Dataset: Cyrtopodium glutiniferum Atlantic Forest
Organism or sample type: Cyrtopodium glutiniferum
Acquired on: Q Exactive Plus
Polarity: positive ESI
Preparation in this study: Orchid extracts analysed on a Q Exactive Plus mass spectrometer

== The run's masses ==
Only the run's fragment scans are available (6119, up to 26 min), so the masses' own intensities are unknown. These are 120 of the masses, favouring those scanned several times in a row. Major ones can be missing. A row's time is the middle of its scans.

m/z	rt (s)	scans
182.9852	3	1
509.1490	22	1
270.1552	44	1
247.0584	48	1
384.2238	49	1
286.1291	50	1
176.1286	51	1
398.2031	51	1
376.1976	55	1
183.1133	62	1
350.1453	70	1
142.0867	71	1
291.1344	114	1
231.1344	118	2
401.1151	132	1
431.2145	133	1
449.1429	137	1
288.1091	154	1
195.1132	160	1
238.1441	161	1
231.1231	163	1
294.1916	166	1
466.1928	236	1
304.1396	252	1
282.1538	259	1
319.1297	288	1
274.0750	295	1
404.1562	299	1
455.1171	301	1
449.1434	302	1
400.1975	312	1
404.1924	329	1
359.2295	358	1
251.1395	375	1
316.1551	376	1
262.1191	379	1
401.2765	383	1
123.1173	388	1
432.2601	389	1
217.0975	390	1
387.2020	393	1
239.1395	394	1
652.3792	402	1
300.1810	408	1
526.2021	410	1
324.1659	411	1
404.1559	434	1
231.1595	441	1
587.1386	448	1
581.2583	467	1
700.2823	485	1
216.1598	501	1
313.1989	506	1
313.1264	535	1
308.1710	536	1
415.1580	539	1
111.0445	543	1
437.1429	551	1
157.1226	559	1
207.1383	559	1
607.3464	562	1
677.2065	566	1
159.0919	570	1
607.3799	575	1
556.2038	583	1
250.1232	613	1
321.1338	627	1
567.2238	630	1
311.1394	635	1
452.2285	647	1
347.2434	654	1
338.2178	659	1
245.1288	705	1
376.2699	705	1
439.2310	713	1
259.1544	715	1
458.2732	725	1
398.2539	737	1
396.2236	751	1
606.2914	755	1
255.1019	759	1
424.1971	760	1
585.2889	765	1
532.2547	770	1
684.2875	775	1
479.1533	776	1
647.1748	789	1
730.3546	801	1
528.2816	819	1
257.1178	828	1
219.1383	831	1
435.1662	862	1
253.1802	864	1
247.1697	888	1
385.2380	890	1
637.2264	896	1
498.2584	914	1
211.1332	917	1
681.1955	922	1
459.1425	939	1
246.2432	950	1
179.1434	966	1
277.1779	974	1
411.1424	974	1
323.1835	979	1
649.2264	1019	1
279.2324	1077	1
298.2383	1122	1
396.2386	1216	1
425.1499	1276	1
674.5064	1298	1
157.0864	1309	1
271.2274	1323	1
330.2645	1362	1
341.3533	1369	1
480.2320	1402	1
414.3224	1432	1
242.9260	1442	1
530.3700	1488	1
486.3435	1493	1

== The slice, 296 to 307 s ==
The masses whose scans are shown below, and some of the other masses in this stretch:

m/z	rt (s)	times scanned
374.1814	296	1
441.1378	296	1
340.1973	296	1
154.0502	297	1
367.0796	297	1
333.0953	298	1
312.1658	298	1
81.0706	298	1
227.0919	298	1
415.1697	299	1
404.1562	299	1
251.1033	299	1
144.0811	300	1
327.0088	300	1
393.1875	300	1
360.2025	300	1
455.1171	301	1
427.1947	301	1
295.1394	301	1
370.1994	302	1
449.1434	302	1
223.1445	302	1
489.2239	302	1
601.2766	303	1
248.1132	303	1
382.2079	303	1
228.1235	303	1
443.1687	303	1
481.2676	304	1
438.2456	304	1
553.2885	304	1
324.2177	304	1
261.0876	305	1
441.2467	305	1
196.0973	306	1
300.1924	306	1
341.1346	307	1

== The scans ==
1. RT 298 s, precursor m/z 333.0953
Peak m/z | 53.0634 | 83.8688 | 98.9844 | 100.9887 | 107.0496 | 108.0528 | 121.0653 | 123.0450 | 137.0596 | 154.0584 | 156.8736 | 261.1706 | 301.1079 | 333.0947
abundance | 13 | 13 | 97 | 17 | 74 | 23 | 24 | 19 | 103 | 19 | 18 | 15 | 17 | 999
C12H22KO8+; most likely C12H22O8 as [M+K]+. No structure assigned. This ion alone may not settle the call. Confidence 0.91.

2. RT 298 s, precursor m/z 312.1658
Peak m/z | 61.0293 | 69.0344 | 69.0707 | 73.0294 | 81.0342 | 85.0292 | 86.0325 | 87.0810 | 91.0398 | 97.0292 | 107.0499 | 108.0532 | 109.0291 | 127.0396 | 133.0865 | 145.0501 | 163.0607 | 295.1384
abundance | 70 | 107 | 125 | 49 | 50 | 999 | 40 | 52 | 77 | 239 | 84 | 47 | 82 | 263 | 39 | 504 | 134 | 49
Elutes with scan 1, and the two masses fit one molecule, C12H22O8, as [M+K]+ there and [M+NH4]+ here. That would make the ion C12H26NO8+.

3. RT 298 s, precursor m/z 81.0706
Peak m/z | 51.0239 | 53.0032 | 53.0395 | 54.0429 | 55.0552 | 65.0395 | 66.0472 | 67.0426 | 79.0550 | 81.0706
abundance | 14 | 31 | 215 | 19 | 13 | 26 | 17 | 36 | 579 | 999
Precursor loses C2H4 to 53.0395. Small ions: 79.0550 C6H7+.

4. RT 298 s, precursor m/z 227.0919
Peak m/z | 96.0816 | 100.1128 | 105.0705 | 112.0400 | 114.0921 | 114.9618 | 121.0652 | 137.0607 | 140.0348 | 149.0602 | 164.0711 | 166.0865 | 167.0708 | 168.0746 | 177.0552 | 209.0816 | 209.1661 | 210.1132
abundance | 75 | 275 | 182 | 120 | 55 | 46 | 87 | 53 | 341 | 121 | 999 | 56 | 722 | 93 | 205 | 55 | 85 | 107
Precursor loses C2H4O2 to 167.0708. C11H15O5+; most likely C11H14O5 as [M+H]+. No structure assigned. Some main peaks are unassigned, so the spectrum may be mixed.

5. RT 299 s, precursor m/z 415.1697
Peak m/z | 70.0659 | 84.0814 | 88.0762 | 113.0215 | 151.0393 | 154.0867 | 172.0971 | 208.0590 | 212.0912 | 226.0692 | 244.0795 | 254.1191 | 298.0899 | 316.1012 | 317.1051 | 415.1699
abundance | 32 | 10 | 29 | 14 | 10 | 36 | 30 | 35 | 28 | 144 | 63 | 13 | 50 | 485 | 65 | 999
C16H28N2NaO9+; most likely C16H28N2O9 as [M+Na]+. No structure assigned. Confidence 0.96.
Structure candidates for C16H28N2O9 [M+Na]+, most likely first:
CC(=O)NC1C(O)OC(CO)C(O)C1OC(C)C(=O)NC(C(=O)O)C(C)C (in silico): 0.11
CC(=O)NC(C=O)C(OC(C)C(=O)NC(C(=O)O)C(C)C)C(O)C(O)CO (in silico): 0.07
something else: 0.82

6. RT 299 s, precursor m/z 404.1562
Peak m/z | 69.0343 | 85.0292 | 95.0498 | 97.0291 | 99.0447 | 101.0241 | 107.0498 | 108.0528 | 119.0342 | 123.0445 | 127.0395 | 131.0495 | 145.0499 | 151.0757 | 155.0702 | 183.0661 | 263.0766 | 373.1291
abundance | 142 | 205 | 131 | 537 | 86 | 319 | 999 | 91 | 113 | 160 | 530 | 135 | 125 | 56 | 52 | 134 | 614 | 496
C17H26NO10+; most likely C17H22O10 as [M+NH4]+. No structure assigned. Confidence 0.99.

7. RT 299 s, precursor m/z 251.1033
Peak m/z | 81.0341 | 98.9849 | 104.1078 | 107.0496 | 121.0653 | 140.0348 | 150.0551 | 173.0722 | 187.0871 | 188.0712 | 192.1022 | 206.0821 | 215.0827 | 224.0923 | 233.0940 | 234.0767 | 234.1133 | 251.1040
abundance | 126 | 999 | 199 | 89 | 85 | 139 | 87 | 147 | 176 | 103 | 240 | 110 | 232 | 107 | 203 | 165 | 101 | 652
Precursor loses NH3 to 234.0767, H2O to 233.0940, 2 H2O to 215.0827, CH2O2 + H2O to 187.0871. Ion formula probably C12H15N2O4+. Confidence 0.77.

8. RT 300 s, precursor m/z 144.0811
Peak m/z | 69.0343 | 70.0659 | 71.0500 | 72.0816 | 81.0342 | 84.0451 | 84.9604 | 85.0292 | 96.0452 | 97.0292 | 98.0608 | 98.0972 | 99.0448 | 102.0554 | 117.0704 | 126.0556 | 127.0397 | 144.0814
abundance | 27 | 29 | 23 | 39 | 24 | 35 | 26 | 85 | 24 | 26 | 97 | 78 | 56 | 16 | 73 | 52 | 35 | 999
Precursor loses HCN to 117.0704. Ion formula probably C10H10N+.

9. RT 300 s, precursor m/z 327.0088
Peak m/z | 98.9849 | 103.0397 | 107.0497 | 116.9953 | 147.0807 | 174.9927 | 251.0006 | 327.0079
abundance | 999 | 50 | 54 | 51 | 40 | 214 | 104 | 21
Ion formula probably C9H19Cl3O4P+.

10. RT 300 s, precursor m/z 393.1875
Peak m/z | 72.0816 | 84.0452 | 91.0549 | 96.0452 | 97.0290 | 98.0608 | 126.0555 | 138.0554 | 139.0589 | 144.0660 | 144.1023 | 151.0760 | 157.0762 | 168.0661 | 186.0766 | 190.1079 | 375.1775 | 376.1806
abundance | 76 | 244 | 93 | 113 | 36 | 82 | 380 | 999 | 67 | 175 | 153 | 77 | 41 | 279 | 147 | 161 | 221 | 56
Elutes with scan 5, and together they fit one molecule, C16H28N2O9, as [M+Na]+ there and [M+H]+ here. So this ion is probably C16H29N2O9+.
Structure candidates for C16H28N2O9 [M+H]+, most likely first:
CC(=O)NC1C(O)OC(CO)C(O)C1OC(C)C(=O)NC(C(=O)O)C(C)C (in silico): 0.10
CC(=O)NC(C=O)C(OC(C)C(=O)NC(C(=O)O)C(C)C)C(O)C(O)CO (in silico): 0.03
something else: 0.87

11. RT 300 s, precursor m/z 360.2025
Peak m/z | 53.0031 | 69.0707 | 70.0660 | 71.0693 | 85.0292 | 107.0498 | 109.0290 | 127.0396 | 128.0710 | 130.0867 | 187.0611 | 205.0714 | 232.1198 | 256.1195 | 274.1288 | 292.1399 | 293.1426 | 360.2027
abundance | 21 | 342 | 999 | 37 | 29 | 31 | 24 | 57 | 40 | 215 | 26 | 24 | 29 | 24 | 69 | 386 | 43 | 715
Precursor loses C5H8 to 292.1399. C17H30NO7+; most likely C17H29NO7 as [M+H]+. No structure assigned. Confidence 0.77.

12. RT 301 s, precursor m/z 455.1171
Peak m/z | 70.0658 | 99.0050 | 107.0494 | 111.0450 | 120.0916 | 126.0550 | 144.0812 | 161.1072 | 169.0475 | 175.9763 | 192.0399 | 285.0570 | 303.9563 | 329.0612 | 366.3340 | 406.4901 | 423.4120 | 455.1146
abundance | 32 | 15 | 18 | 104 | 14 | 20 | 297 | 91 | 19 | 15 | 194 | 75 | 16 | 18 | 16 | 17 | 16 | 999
Small ions: 144.0812 C10H10N+, 111.0450 C6H7O2+, 107.0494 C7H7O+, 70.0658 C4H8N+.

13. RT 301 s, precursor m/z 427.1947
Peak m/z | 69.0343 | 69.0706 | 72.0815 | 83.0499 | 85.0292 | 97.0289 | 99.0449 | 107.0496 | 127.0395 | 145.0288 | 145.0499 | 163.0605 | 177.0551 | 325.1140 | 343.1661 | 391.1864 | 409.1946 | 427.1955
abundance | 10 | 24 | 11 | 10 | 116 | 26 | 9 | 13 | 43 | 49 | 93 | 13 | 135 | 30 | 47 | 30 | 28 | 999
Small ions: 127.0395 C6H7O3+, 107.0496 C7H7O+, 97.0289 C5H5O2+, 85.0292 C4H5O2+, 69.0706 C5H9+.

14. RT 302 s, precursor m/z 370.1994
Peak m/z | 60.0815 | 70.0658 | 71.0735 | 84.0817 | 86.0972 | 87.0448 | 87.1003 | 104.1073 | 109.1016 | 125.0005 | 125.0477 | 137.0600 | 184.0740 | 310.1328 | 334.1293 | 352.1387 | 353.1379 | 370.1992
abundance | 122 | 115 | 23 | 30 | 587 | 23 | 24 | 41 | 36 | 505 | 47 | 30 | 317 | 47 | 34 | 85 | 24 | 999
Ion formula probably C15H33NO7P+. Confidence 0.58.

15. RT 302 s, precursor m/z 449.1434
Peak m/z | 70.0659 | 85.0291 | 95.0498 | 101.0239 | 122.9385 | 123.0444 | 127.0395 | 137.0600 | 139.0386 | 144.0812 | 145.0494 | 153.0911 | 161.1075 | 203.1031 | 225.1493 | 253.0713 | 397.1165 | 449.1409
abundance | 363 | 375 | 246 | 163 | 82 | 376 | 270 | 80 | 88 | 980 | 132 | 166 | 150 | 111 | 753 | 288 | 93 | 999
Small ions: 144.0812 C10H10N+, 127.0395 C6H7O3+, 123.0444 C7H7O2+, 85.0291 C4H5O2+, 70.0659 C4H8N+. Possible markers: 70.0659 (proline immonium).

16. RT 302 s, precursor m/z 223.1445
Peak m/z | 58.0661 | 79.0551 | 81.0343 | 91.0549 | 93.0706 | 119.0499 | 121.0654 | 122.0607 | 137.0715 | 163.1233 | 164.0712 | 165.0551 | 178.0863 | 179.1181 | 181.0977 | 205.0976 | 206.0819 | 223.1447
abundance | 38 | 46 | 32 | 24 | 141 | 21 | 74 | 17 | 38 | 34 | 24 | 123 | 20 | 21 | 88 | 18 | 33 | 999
Precursor loses C3H6 to 181.0977, C2H7N to 178.0863, C3H9N to 164.0712, C2H4O2 to 163.1233. Ion formula probably C12H19N2O2+. Confidence 0.86.

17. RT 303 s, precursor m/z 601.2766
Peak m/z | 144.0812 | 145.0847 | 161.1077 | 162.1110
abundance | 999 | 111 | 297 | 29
Ion formula probably C31H41N2O10+. Confidence 0.51.

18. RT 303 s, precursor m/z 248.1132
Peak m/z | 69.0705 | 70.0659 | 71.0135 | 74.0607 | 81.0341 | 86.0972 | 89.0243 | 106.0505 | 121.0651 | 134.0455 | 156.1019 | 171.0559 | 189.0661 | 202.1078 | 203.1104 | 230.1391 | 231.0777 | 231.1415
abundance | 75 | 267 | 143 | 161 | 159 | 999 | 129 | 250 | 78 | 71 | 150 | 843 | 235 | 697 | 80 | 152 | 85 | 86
Precursor loses CH2O2 to 202.1078. C10H18NO6+; most likely C10H17NO6 as [M+H]+. No structure assigned. Confidence 0.84. Class: Carboxylic acids and derivatives.

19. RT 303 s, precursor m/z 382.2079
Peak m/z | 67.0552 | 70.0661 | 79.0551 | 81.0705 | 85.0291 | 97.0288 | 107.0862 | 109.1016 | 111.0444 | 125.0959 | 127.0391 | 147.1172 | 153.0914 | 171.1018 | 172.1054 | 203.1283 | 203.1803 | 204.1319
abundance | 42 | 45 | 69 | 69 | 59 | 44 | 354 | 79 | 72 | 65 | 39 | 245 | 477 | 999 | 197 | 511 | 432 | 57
C16H32NO9+; most likely C16H28O9 as [M+NH4]+. No structure assigned. Confidence 0.95.

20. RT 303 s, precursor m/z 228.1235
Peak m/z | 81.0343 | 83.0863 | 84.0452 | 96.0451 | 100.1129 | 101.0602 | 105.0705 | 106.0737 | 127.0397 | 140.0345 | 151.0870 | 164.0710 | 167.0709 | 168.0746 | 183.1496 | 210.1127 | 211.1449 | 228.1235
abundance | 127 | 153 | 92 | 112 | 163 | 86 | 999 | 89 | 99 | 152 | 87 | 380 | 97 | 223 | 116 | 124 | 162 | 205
Precursor loses H2O to 210.1127. C11H18NO4+; most likely C11H17NO4 as [M+H]+. No structure assigned. Confidence 0.72.

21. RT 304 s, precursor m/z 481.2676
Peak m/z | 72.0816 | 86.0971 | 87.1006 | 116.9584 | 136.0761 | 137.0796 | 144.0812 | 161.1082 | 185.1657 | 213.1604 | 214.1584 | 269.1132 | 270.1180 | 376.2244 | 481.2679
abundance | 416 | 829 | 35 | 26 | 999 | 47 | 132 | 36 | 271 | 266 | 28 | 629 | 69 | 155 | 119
C23H37N4O7+; most likely C23H36N4O7 as [M+H]+. No structure assigned. Confidence 0.99. Class: Polypeptides.
Structure candidates for C23H36N4O7 [M+H]+, most likely first:
CC(C)CC(N)C(=O)NC(C(=O)NC(Cc1ccc(O)cc1)C(=O)NC(CO)C(=O)O)C(C)C: 0.06
CCC(C)C(NC(=O)C(N)C(C)C)C(=O)NC(Cc1ccc(O)cc1)C(=O)NC(CO)C(=O)O (in silico): 0.03
CCC(C)C(N)C(=O)NC(C(=O)NC(Cc1ccc(O)cc1)C(=O)NC(CO)C(=O)O)C(C)C (in silico): 0.03
something else: 0.88

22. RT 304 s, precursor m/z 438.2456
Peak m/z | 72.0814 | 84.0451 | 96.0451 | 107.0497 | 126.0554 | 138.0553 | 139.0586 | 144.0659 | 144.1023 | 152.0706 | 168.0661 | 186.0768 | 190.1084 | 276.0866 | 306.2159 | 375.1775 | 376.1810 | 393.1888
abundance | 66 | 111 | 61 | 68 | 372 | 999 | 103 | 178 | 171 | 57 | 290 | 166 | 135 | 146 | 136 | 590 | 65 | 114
Precursor loses C2H7N to 393.1888. Small ions: 168.0661 C8H10NO3+, 144.1023 C7H14NO2+, 144.0659 C6H10NO3+, 138.0553 C7H8NO2+, 126.0554 C6H8NO2+.

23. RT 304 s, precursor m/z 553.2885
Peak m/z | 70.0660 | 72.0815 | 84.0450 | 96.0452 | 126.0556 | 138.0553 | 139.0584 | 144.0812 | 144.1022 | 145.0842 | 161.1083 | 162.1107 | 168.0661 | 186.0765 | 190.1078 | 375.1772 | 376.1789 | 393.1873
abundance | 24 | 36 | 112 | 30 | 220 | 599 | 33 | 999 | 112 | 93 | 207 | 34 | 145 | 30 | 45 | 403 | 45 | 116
Small ions: 168.0661 C8H10NO3+, 161.1083 C10H13N2+, 144.0812 C10H10N+, 138.0553 C7H8NO2+, 126.0556 C6H8NO2+.

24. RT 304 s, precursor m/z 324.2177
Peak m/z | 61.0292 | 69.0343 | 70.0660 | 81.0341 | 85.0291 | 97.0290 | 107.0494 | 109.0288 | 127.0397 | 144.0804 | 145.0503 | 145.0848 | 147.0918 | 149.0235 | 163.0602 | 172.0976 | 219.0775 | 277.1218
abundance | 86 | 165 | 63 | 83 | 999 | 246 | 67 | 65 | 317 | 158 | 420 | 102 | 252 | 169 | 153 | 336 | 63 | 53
Small ions: 172.0976 C8H14NO3+, 145.0503 C6H9O4+, 127.0397 C6H7O3+, 97.0290 C5H5O2+, 85.0291 C4H5O2+. Ranked ion formulas (unconfirmed): C18H30NO4+, score 0.68.

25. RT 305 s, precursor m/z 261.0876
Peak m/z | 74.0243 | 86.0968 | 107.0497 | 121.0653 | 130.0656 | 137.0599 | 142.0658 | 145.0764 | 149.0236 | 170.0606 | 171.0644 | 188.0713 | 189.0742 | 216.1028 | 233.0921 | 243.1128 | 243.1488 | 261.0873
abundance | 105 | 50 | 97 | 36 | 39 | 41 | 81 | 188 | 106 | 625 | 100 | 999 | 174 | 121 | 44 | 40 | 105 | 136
C13H13N2O4+; most likely C13H12N2O4 as [M+H]+. No structure assigned. Confidence 0.84.
Structure candidates for C13H12N2O4 [M+H]+, most likely first:
O=C(O)C1Cc2c([nH]c3ccccc23)C(C(=O)O)N1: 0.10
something else: 0.90

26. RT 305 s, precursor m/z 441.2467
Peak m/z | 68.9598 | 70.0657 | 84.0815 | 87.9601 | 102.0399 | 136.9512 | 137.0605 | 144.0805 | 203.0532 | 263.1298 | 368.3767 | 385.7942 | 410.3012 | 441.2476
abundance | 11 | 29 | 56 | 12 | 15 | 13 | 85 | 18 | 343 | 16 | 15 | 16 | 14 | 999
Small ions: 137.0605 C8H9O2+, 84.0815 C5H10N+, 70.0657 C4H8N+. Possible markers: 84.0815 (lysine or pipecolate immonium).

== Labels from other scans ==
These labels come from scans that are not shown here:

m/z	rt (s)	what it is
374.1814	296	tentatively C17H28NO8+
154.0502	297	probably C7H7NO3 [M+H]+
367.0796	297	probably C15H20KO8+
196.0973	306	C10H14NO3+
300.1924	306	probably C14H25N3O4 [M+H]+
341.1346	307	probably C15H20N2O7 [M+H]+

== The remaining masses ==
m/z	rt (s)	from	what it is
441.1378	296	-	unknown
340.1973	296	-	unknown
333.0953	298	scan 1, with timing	probably [M+K]+ of the molecule that gives 312.1658 (C12H22O8)
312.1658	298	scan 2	probably C12H22O8 [M+NH4]+
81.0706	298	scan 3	unknown
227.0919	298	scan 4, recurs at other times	probably C11H14O5 [M+H]+ (the spectrum may be mixed) (perhaps background, or a peak's tail)
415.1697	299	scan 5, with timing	probably [M+Na]+ of the molecule that gives 393.1875 (C16H28N2O9)
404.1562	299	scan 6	probably C17H22O10 [M+NH4]+
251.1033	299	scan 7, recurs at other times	tentatively C12H15N2O4+ (perhaps background, or a peak's tail)
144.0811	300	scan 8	tentatively C10H10N+
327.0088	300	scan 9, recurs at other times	tentatively C9H19Cl3O4P+ (perhaps background, or a peak's tail)
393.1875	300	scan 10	probably C16H28N2O9 [M+H]+
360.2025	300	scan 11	probably C17H29NO7 [M+H]+
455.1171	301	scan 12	unknown
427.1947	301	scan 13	unknown
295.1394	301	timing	probably [M+H]+ of the molecule that gives 312.1658 (C12H22O8)
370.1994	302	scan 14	tentatively C15H33NO7P+
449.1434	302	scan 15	unknown
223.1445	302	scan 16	tentatively C12H19N2O2+
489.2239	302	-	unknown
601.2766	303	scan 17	tentatively C31H41N2O10+
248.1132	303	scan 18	probably C10H17NO6 [M+H]+
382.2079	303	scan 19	probably C16H28O9 [M+NH4]+
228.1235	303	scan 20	probably C11H17NO4 [M+H]+
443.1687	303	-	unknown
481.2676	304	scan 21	probably C23H36N4O7 [M+H]+
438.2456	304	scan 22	unknown
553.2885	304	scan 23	unknown
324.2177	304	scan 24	unknown
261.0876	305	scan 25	probably C13H12N2O4 [M+H]+
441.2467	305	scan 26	unknown

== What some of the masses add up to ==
- At 298 s, 3 masses probably come from one molecule, C12H22O8: 312.1658 [M+NH4]+, 295.1394 [M+H]+ and 333.0953 [M+K]+.
- At 300 s, 2 masses probably come from one molecule, C16H28N2O9: 393.1875 [M+H]+ and 415.1697 [M+Na]+.